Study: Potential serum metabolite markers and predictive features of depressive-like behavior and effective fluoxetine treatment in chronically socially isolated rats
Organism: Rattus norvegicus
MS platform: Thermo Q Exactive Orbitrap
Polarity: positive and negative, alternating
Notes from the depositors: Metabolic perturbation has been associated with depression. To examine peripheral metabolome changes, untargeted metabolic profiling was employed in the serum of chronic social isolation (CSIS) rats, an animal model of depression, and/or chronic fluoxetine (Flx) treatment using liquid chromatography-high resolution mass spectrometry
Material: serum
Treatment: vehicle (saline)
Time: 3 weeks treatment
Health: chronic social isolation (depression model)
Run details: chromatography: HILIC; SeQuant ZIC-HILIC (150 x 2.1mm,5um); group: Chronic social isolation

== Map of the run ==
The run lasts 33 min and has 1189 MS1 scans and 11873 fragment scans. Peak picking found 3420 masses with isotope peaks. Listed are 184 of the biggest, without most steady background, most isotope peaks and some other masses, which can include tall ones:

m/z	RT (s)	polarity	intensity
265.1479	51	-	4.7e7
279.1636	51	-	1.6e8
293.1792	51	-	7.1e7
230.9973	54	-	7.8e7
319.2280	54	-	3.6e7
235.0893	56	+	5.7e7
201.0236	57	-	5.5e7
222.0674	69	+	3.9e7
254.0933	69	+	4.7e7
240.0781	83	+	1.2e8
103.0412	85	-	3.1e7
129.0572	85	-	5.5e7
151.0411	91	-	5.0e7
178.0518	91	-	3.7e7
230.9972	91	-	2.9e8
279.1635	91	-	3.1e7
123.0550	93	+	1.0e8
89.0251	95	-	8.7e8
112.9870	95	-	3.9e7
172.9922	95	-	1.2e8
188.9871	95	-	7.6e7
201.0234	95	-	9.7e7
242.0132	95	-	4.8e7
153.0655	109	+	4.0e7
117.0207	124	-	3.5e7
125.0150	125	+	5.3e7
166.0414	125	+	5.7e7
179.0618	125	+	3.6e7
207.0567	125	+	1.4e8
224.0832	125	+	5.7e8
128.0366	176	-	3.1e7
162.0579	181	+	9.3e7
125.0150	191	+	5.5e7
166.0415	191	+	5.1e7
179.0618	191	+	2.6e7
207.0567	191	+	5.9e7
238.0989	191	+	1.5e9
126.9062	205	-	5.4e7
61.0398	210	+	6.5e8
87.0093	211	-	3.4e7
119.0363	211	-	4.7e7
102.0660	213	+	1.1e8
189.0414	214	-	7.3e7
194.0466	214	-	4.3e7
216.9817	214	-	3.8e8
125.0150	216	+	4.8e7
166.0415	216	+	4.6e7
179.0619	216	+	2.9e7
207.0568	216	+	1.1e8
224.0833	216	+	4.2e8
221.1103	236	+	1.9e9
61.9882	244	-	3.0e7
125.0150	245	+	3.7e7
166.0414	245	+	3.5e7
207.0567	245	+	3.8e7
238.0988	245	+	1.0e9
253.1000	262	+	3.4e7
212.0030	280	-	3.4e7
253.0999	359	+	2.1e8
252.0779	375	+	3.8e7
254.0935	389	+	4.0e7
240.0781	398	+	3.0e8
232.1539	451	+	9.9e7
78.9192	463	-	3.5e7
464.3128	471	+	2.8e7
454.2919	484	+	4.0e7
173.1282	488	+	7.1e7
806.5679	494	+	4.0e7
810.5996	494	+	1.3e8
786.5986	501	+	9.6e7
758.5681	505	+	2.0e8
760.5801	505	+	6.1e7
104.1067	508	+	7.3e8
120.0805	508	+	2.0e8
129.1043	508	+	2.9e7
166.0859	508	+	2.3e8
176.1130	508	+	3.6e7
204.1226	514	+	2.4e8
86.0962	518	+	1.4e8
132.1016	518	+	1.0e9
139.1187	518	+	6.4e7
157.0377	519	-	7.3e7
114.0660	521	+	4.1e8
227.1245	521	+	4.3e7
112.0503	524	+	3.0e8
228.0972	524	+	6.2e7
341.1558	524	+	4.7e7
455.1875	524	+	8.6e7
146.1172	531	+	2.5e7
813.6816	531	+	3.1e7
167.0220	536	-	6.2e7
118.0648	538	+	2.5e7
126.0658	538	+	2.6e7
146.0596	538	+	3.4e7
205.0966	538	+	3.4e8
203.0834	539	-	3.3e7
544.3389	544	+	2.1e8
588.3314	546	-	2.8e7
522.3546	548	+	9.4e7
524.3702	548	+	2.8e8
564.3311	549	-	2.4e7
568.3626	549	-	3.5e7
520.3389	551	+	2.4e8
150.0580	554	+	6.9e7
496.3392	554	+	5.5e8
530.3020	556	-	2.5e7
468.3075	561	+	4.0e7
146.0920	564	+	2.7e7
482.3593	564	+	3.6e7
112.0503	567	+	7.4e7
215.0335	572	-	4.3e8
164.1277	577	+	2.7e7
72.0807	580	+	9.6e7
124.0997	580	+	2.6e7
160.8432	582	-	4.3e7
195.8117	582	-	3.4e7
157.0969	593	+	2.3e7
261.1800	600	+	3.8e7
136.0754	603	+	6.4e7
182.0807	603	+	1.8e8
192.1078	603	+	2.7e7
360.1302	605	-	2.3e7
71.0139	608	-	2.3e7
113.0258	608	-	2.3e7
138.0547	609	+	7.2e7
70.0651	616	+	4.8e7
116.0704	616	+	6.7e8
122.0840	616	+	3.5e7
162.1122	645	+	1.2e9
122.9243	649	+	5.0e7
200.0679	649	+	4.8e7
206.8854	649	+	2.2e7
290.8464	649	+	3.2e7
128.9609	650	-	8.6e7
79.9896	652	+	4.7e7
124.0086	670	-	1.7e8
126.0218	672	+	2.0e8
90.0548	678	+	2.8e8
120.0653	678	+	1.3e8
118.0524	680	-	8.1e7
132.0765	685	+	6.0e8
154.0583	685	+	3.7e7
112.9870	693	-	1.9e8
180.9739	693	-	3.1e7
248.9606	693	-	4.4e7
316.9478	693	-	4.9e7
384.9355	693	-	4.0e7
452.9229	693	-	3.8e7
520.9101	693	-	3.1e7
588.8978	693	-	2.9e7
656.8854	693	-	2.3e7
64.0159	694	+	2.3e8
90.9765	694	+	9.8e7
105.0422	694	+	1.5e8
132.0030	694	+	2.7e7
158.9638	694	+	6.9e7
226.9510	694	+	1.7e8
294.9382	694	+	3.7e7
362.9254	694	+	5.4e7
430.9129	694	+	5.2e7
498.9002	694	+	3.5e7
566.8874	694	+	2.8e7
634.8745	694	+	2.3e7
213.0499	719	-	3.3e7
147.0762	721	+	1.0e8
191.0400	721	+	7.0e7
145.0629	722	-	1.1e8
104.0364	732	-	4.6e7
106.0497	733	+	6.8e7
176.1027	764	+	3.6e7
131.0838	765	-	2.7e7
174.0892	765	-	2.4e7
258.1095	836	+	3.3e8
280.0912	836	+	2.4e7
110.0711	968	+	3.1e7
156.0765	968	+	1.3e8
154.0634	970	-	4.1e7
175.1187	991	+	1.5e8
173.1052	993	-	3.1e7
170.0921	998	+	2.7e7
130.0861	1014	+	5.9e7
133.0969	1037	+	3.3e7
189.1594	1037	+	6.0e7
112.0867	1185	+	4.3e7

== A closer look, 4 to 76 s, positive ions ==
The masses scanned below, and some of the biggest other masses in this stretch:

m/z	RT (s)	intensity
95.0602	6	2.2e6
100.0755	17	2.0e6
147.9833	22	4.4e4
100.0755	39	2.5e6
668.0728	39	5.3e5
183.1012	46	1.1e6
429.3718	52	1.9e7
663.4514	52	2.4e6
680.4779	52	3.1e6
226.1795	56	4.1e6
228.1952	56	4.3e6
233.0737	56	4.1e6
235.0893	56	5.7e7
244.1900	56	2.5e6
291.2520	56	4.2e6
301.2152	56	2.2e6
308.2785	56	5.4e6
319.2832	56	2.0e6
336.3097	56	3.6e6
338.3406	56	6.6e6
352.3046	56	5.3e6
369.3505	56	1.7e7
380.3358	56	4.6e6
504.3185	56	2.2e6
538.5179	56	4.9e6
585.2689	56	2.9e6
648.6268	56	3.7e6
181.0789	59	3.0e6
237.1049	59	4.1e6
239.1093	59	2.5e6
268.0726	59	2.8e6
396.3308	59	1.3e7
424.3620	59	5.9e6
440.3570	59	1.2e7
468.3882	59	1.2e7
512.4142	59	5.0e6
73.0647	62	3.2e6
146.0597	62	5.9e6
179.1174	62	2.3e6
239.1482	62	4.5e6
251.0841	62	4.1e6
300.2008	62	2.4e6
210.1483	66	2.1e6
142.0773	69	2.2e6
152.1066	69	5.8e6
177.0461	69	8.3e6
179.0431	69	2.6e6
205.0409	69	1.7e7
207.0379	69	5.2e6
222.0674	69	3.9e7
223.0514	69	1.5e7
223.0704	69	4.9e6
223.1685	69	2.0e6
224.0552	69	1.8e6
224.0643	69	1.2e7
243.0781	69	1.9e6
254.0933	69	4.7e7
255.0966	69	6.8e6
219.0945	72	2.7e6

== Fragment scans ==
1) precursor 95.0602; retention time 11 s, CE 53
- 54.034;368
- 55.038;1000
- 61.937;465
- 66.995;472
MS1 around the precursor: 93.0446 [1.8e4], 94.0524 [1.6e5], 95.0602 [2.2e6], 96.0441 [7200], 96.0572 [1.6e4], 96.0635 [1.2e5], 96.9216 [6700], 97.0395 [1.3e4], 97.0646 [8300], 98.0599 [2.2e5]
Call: Ion formula probably C5H7N2+. Much of the strong signal is not assigned to this ion.

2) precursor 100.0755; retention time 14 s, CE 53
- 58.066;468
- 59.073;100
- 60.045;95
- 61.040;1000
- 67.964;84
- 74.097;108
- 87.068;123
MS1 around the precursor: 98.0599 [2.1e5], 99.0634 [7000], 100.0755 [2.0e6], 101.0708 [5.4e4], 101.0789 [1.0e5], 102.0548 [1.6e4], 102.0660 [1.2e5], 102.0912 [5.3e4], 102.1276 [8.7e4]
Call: Ion C5H10NO+, likely [M+H]+ of C5H9NO; structure open. Much of the strong signal is not assigned to this ion.

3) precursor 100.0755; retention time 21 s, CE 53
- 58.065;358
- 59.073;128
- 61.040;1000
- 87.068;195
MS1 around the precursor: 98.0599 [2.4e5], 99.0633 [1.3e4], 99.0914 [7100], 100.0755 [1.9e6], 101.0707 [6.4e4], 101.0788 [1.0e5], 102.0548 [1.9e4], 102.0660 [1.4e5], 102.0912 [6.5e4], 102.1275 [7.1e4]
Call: Ion C5H10NO+, likely [M+H]+ of C5H9NO; structure open. Much of the strong signal is not assigned to this ion.

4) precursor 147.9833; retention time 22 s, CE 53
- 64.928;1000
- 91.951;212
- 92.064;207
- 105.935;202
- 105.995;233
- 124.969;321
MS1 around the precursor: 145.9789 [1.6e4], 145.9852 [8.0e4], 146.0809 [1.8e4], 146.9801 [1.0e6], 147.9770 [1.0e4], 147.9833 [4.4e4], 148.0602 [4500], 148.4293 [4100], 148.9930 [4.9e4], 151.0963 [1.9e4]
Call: Reads as inorganic or metal-containing ion.

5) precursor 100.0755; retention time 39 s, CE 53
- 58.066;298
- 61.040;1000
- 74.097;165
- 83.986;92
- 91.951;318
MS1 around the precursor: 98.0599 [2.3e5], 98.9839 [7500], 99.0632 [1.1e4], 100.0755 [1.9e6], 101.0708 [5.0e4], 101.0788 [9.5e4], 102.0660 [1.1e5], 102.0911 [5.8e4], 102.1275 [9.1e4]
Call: Ion formula C5H10NO+; adduct and structure open. A better scan would help confirm this. Much of the strong signal is not assigned to this ion.

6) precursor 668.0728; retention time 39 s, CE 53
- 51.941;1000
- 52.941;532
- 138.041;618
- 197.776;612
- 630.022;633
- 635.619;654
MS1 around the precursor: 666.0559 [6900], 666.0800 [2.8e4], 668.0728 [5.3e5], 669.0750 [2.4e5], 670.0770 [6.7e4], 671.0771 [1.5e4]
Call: Reads as inorganic or metal-containing ion.

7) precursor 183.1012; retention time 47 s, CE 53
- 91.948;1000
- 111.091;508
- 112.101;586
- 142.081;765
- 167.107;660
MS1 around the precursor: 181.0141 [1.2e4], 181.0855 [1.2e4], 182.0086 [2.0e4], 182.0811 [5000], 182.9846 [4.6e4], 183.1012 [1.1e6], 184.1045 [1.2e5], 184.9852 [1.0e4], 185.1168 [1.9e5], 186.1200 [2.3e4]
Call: Ion formula probably C10H15O3+. Much of the strong signal is not assigned to this ion.

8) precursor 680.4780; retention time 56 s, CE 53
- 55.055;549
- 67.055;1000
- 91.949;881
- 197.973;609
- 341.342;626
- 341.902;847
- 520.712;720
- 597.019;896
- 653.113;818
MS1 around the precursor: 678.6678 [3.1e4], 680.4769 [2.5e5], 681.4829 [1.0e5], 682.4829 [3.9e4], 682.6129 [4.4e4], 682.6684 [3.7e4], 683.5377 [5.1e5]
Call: Ion formula C42H67NO4P+; adduct and structure open. A better scan would help confirm this. Much of the strong signal is not assigned to this ion.

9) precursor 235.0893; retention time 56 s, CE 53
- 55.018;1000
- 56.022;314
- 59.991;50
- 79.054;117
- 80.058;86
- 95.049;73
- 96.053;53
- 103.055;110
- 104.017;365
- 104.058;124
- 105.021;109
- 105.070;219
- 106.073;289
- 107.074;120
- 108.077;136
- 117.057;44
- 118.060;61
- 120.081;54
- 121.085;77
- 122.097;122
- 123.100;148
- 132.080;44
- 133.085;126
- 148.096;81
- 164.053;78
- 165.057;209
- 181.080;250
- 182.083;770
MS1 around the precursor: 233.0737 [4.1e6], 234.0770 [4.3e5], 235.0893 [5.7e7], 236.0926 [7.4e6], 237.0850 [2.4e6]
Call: Ion formula probably C12H15N2OS+.
Ranked candidates for C12H14N2OS [M+H]+:
- 2-(2,6-dimethylphenyl)imino-1,3-thiazinan-4-one, Cc1cccc(C)c1N=C1NC(=O)CCS1 (0.39)
- 2-(2,4-dimethylphenyl)imino-1,3-thiazinan-4-one, Cc1ccc(N=C2NC(=O)CCS2)c(C)c1 (0.12)
- not listed (0.49)
Assigned peaks:
- 55.018: C3H3O+
- 59.991: CH2NS+
- 79.054: C6H7+
- 95.049: C6H7O+
- 103.055: C8H7+
- 104.017: C3H6NOS+
- 105.070: C8H9+
- 107.074: C7H9N+•
- 120.081: C8H10N+
- 122.097: C8H12N+
- 132.080: C9H10N+
- 164.053: C9H10NS+ (C3H5NO lost)
- 181.080: C9H13N2S+ (C3H2O lost)

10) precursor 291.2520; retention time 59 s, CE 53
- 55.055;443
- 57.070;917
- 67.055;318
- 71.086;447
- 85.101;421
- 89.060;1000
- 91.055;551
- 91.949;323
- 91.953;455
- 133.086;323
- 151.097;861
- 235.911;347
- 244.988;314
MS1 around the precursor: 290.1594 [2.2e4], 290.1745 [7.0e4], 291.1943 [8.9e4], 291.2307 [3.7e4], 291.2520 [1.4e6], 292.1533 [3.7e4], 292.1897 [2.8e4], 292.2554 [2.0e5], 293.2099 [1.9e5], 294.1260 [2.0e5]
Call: Ion C16H35O4+, likely [M+H]+ of C16H34O4; structure open. Class: Organooxygen compounds.
Ranked candidates for C16H34O4 [M+H]+:
- 2-[2-(2-decoxyethoxy)ethoxy]ethanol, CCCCCCCCCCOCCOCCOCCO (0.39)
- not listed (0.61)
Assigned peaks:
- 55.055: C4H7+
- 57.070: C4H9+
- 67.055: C5H7+
- 71.086: C5H11+
- 85.101: C6H13+
- 91.055: C7H7+
- 151.097: C6H15O4+

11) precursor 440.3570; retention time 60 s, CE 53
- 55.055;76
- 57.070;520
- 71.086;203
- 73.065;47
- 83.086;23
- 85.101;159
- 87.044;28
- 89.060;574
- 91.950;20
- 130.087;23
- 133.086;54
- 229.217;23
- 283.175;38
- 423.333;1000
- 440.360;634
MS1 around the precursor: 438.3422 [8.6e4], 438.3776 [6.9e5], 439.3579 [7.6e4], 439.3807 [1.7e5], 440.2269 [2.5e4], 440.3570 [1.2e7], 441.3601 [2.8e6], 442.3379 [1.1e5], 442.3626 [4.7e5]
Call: [M+NH4]+ of C22H46O7; a weak lead is CCCCCCCCCCOCCOCCOCCOCCOCCOCCO or something close to it.
Assigned peaks:
- 55.055: C4H7+
- 57.070: C4H9+
- 71.086: C5H11+
- 73.065: C4H9O+
- 85.101: C6H13+
- 89.060: C4H9O2+
- 133.086: C6H13O3+
- 423.333: C22H47O7+ (NH3 lost)
- 440.360: precursor

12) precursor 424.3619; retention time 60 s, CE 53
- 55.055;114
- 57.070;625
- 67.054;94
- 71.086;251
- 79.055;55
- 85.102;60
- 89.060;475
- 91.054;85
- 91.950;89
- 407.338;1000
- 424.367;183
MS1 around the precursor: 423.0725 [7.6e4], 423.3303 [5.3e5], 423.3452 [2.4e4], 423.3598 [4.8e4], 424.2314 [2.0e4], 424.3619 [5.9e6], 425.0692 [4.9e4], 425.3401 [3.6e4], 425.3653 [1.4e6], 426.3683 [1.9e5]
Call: Likely Laureth-5, CCCCCCCCCCCCOCCOCCOCCOCCOCCO or a close isomer (C22H46O6, [M+NH4]+).
Assigned peaks:
- 55.055: C4H7+
- 57.070: C4H9+
- 67.054: C5H7+
- 71.086: C5H11+
- 79.055: C6H7+
- 85.102: C6H13+
- 91.054: C7H7+
- 407.338: C22H47O6+ (NH3 lost)
- 424.367: precursor

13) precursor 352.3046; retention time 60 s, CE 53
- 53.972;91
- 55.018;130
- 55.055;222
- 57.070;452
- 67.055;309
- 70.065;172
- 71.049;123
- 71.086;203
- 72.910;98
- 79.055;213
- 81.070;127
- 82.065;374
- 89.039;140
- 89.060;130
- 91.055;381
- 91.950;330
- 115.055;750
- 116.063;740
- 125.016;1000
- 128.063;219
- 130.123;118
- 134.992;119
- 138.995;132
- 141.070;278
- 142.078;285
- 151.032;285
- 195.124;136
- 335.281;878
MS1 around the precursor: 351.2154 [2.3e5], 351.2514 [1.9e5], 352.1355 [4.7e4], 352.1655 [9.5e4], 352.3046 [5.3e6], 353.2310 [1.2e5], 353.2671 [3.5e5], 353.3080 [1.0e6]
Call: Unknown.

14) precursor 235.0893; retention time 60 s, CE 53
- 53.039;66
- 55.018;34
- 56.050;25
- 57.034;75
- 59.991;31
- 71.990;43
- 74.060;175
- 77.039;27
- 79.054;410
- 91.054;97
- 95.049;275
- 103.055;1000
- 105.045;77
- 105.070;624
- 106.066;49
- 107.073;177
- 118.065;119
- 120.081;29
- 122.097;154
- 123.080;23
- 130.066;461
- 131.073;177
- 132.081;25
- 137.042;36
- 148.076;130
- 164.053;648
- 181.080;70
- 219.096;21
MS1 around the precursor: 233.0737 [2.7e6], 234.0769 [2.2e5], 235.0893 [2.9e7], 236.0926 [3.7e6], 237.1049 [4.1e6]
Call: Ion C12H15N2OS+, likely [M+H]+ of C12H14N2OS; structure open. Class: Benzene and substituted derivatives. A better scan would help confirm this.
Ranked candidates for C12H14N2OS [M+H]+:
- 2-(2,6-dimethylphenyl)imino-1,3-thiazinan-4-one, Cc1cccc(C)c1N=C1NC(=O)CCS1 (0.44)
- 2-(2,4-dimethylphenyl)imino-1,3-thiazinan-4-one, Cc1ccc(N=C2NC(=O)CCS2)c(C)c1 (0.12)
- not listed (0.44)
Assigned peaks:
- 53.039: C4H5+
- 57.034: C3H5O+
- 71.990: C2H2NS+
- 74.060: C3H8NO+
- 79.054: C6H7+
- 91.054: C7H7+
- 95.049: C6H7O+
- 103.055: C8H7+
- 105.045: C6H5N2+
- 105.070: C8H9+
- 106.066: C7H8N+
- 118.065: C8H8N+
- 122.097: C8H12N+
- 130.066: C9H8N+
- 131.073: C9H9N+•
- 148.076: C9H10NO+ (C3H5NS lost)
- 164.053: C9H10NS+ (C3H5NO lost)
- 181.080: C9H13N2S+ (C3H2O lost)

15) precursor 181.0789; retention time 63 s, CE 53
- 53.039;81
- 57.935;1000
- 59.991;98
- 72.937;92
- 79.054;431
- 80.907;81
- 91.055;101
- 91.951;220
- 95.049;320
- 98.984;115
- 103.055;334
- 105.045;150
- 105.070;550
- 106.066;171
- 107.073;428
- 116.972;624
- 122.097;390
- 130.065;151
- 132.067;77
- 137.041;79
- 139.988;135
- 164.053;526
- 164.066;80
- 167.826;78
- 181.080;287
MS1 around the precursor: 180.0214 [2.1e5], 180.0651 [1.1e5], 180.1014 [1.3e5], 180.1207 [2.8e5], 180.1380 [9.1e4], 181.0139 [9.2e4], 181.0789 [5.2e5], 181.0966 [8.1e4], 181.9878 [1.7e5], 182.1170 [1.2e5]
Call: Ion C9H13N2S+, likely [M+H]+ of C9H12N2S; structure open.
Ranked candidates for C9H12N2S [M+H]+:
- (2,6-dimethylphenyl)thiourea, Cc1cccc(C)c1NC(N)=S (0.15)
- not listed (0.85)
Assigned peaks:
- 53.039: C4H5+
- 59.991: CH2NS+
- 79.054: C6H7+
- 91.055: C7H7+ (C2H6N2S lost)
- 103.055: C8H7+ (CH6N2S lost)
- 105.045: C6H5N2+ (C3H8S lost)
- 105.070: C8H9+ (CH4N2S lost)
- 106.066: C7H8N+ (C2H5NS lost)
- 107.073: C7H9N+•
- 122.097: C8H12N+ (CHNS lost)
- 130.065: C9H8N+
- 137.041: C8H9S+ (CH4N2 lost)
- 164.053: C9H10NS+ (NH3 lost)
- 181.080: precursor

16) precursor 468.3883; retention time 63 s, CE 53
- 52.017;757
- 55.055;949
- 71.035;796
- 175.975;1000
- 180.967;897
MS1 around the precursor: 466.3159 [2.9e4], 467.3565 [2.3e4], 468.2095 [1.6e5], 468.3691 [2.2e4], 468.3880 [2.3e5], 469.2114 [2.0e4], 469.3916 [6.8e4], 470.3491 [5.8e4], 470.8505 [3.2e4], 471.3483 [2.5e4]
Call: Ion formula probably C24H54NO7+. A better scan would help confirm this.

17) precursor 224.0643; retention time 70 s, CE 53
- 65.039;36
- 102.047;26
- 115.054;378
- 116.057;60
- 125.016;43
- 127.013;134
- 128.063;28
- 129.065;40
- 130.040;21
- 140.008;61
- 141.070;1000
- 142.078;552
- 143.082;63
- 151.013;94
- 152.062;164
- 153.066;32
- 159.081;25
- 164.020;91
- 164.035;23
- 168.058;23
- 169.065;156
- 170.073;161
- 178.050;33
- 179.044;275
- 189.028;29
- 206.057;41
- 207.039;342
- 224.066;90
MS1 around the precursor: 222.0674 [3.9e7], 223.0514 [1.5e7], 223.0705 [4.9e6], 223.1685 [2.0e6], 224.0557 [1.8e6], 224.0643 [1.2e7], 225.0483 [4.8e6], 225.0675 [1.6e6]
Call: [M+H]+ of C12H12ClNO; best candidate, uncertain: Dehydronorketamine, NC1(c2ccccc2Cl)CCC=CC1=O. What was isolated is the M+2 isotope of that ion.

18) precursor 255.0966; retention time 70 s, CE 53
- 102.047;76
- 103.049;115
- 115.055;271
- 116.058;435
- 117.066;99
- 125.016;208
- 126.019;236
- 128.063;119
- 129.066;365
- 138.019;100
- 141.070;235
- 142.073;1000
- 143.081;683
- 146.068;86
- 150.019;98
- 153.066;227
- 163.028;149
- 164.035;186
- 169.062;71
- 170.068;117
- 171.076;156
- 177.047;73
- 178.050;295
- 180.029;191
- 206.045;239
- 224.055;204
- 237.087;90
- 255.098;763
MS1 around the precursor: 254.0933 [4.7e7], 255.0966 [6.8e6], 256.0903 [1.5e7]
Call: Neutral losses: CH5N to 224.055, C3H9NO2 to 164.035.

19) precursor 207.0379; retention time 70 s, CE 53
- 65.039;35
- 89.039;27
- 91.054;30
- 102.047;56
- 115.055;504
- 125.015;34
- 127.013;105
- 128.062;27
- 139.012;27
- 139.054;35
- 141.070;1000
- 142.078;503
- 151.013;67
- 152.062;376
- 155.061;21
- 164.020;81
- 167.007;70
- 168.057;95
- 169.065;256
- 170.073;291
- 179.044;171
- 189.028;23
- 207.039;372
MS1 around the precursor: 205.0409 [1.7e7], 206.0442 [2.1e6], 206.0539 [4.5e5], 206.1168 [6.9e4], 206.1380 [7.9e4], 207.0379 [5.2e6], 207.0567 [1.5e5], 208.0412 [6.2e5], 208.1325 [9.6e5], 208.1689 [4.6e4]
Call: Ion formula C12H10ClO+; adduct and structure open. What was isolated is the M+2 isotope of that ion.

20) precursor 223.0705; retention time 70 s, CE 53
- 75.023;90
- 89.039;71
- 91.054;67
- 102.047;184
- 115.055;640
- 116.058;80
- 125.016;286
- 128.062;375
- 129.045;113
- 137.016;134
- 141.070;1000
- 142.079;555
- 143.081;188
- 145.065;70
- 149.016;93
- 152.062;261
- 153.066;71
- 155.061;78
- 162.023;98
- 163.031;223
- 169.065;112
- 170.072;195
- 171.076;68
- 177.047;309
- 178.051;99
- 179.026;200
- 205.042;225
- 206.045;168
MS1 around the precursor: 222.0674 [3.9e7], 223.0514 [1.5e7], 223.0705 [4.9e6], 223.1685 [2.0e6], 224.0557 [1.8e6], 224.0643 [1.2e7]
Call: Ion formula C12H13ClNO+; adduct and structure open. What was isolated is the M+1 isotope of that ion. The spectrum may be mixed.

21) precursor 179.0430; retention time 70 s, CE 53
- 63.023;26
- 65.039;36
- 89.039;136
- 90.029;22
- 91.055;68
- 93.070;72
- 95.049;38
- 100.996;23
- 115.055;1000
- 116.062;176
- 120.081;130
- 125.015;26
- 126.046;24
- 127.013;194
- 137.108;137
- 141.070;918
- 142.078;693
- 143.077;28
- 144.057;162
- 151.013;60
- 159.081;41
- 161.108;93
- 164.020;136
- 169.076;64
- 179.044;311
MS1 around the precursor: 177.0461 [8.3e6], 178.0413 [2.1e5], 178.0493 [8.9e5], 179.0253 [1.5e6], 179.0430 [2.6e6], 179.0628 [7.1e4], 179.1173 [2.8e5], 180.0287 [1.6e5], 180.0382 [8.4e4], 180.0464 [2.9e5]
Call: No annotation.

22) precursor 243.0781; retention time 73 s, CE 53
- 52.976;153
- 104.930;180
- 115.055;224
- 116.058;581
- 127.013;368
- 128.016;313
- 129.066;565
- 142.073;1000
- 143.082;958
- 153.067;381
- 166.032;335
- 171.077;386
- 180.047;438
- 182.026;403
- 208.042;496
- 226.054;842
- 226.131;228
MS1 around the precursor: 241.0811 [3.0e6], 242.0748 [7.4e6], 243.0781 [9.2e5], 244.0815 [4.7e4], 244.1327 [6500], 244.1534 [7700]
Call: Neutral losses: NH3 to 226.054, H2O + NH3 to 208.042.

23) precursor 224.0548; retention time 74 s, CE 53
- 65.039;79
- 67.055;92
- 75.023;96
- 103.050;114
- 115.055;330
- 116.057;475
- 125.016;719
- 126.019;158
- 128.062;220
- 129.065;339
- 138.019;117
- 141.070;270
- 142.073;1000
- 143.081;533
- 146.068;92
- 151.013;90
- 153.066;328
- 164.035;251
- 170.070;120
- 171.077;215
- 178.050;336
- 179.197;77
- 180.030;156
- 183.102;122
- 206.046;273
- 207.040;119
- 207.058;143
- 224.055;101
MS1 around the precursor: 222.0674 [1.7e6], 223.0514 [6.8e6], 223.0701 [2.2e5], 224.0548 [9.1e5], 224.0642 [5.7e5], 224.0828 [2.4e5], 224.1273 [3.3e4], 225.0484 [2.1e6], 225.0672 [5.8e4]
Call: Ion formula C12H12ClO2+; adduct and structure open. What was isolated is the M+1 isotope of that ion.

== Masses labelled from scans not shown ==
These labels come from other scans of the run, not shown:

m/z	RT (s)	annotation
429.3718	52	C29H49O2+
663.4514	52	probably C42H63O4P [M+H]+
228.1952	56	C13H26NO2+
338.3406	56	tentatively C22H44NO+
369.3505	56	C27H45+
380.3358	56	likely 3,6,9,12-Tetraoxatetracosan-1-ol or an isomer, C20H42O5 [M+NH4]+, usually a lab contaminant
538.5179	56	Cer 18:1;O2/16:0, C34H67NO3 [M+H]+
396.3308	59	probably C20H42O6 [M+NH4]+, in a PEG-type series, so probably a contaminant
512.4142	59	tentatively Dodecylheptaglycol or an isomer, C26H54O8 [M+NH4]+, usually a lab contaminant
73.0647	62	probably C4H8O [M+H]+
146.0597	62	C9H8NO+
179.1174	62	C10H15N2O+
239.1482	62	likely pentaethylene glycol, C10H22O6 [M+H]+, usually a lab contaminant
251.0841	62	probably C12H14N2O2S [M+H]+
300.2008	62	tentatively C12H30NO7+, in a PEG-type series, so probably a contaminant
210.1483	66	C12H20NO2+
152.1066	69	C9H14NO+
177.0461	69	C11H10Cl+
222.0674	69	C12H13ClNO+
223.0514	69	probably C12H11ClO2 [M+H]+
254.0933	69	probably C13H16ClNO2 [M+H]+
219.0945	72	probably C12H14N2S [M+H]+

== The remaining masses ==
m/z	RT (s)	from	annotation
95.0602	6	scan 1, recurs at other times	tentatively C5H7N2+ (the spectrum may be mixed) (perhaps background, or a peak's tail)
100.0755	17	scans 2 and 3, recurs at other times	probably C5H9NO [M+H]+ (the spectrum may be mixed) (perhaps background, or a peak's tail)
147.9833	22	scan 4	probably an inorganic or metal-containing ion
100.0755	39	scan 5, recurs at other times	probably C5H10NO+ (the spectrum may be mixed) (perhaps background, or a peak's tail)
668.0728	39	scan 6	probably an inorganic or metal-containing ion
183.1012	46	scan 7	tentatively C10H15O3+ (the spectrum may be mixed)
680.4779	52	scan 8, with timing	probably [M+NH4]+ of the molecule that gives 663.4514 (C42H63O4P)
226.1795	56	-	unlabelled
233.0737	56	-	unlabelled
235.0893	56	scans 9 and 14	probably C12H14N2OS [M+H]+
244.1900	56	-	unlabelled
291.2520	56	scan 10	probably C16H34O4 [M+H]+
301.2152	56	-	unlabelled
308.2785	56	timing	probably [M+NH4]+ of the molecule that gives 291.2520 (C16H34O4)
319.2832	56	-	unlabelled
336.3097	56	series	probably a PEG-type polymer or detergent, one of a series with steps of C2H4O
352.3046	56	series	probably a PEG-type polymer or detergent, one of a series with steps of C2H4O
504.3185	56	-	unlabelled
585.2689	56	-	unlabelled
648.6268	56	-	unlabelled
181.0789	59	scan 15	probably C9H12N2S [M+H]+
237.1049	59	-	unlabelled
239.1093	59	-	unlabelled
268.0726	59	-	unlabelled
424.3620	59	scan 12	likely Laureth-5 or an isomer, C22H46O6 [M+NH4]+, usually a lab contaminant
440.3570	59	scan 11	tentatively CCCCCCCCCCOCCOCCOCCOCCOCCOCCO or an isomer, C22H46O7 [M+NH4]+, usually a lab contaminant
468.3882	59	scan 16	tentatively C24H54NO7+, in a PEG-type series, so probably a contaminant
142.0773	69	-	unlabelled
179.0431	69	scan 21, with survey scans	probably an isotope peak of 177.0461
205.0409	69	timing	probably [M+H-H2O]+ of the molecule that gives 223.0514 (C12H11ClO2)
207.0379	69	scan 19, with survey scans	probably an isotope peak of 205.0409
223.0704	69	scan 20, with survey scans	probably an isotope peak of 222.0674
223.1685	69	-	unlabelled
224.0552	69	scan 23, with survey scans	probably an isotope peak of 223.0514
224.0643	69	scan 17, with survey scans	probably an isotope peak of 222.0674
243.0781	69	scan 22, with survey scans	probably an isotope peak of 240.0779
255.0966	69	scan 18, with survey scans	probably an isotope peak of 254.0933

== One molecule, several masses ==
- At 52 s, 2 masses probably come from one molecule, C42H63O4P: 663.4514 [M+H]+ and 680.4779 [M+NH4]+.
- At 56 s, 2 masses probably come from one molecule, C16H34O4: 291.2520 [M+H]+ and 308.2785 [M+NH4]+.
- At 69 s, 2 masses probably come from one molecule, C12H11ClO2: 223.0514 [M+H]+ and 205.0409 [M+H-H2O]+.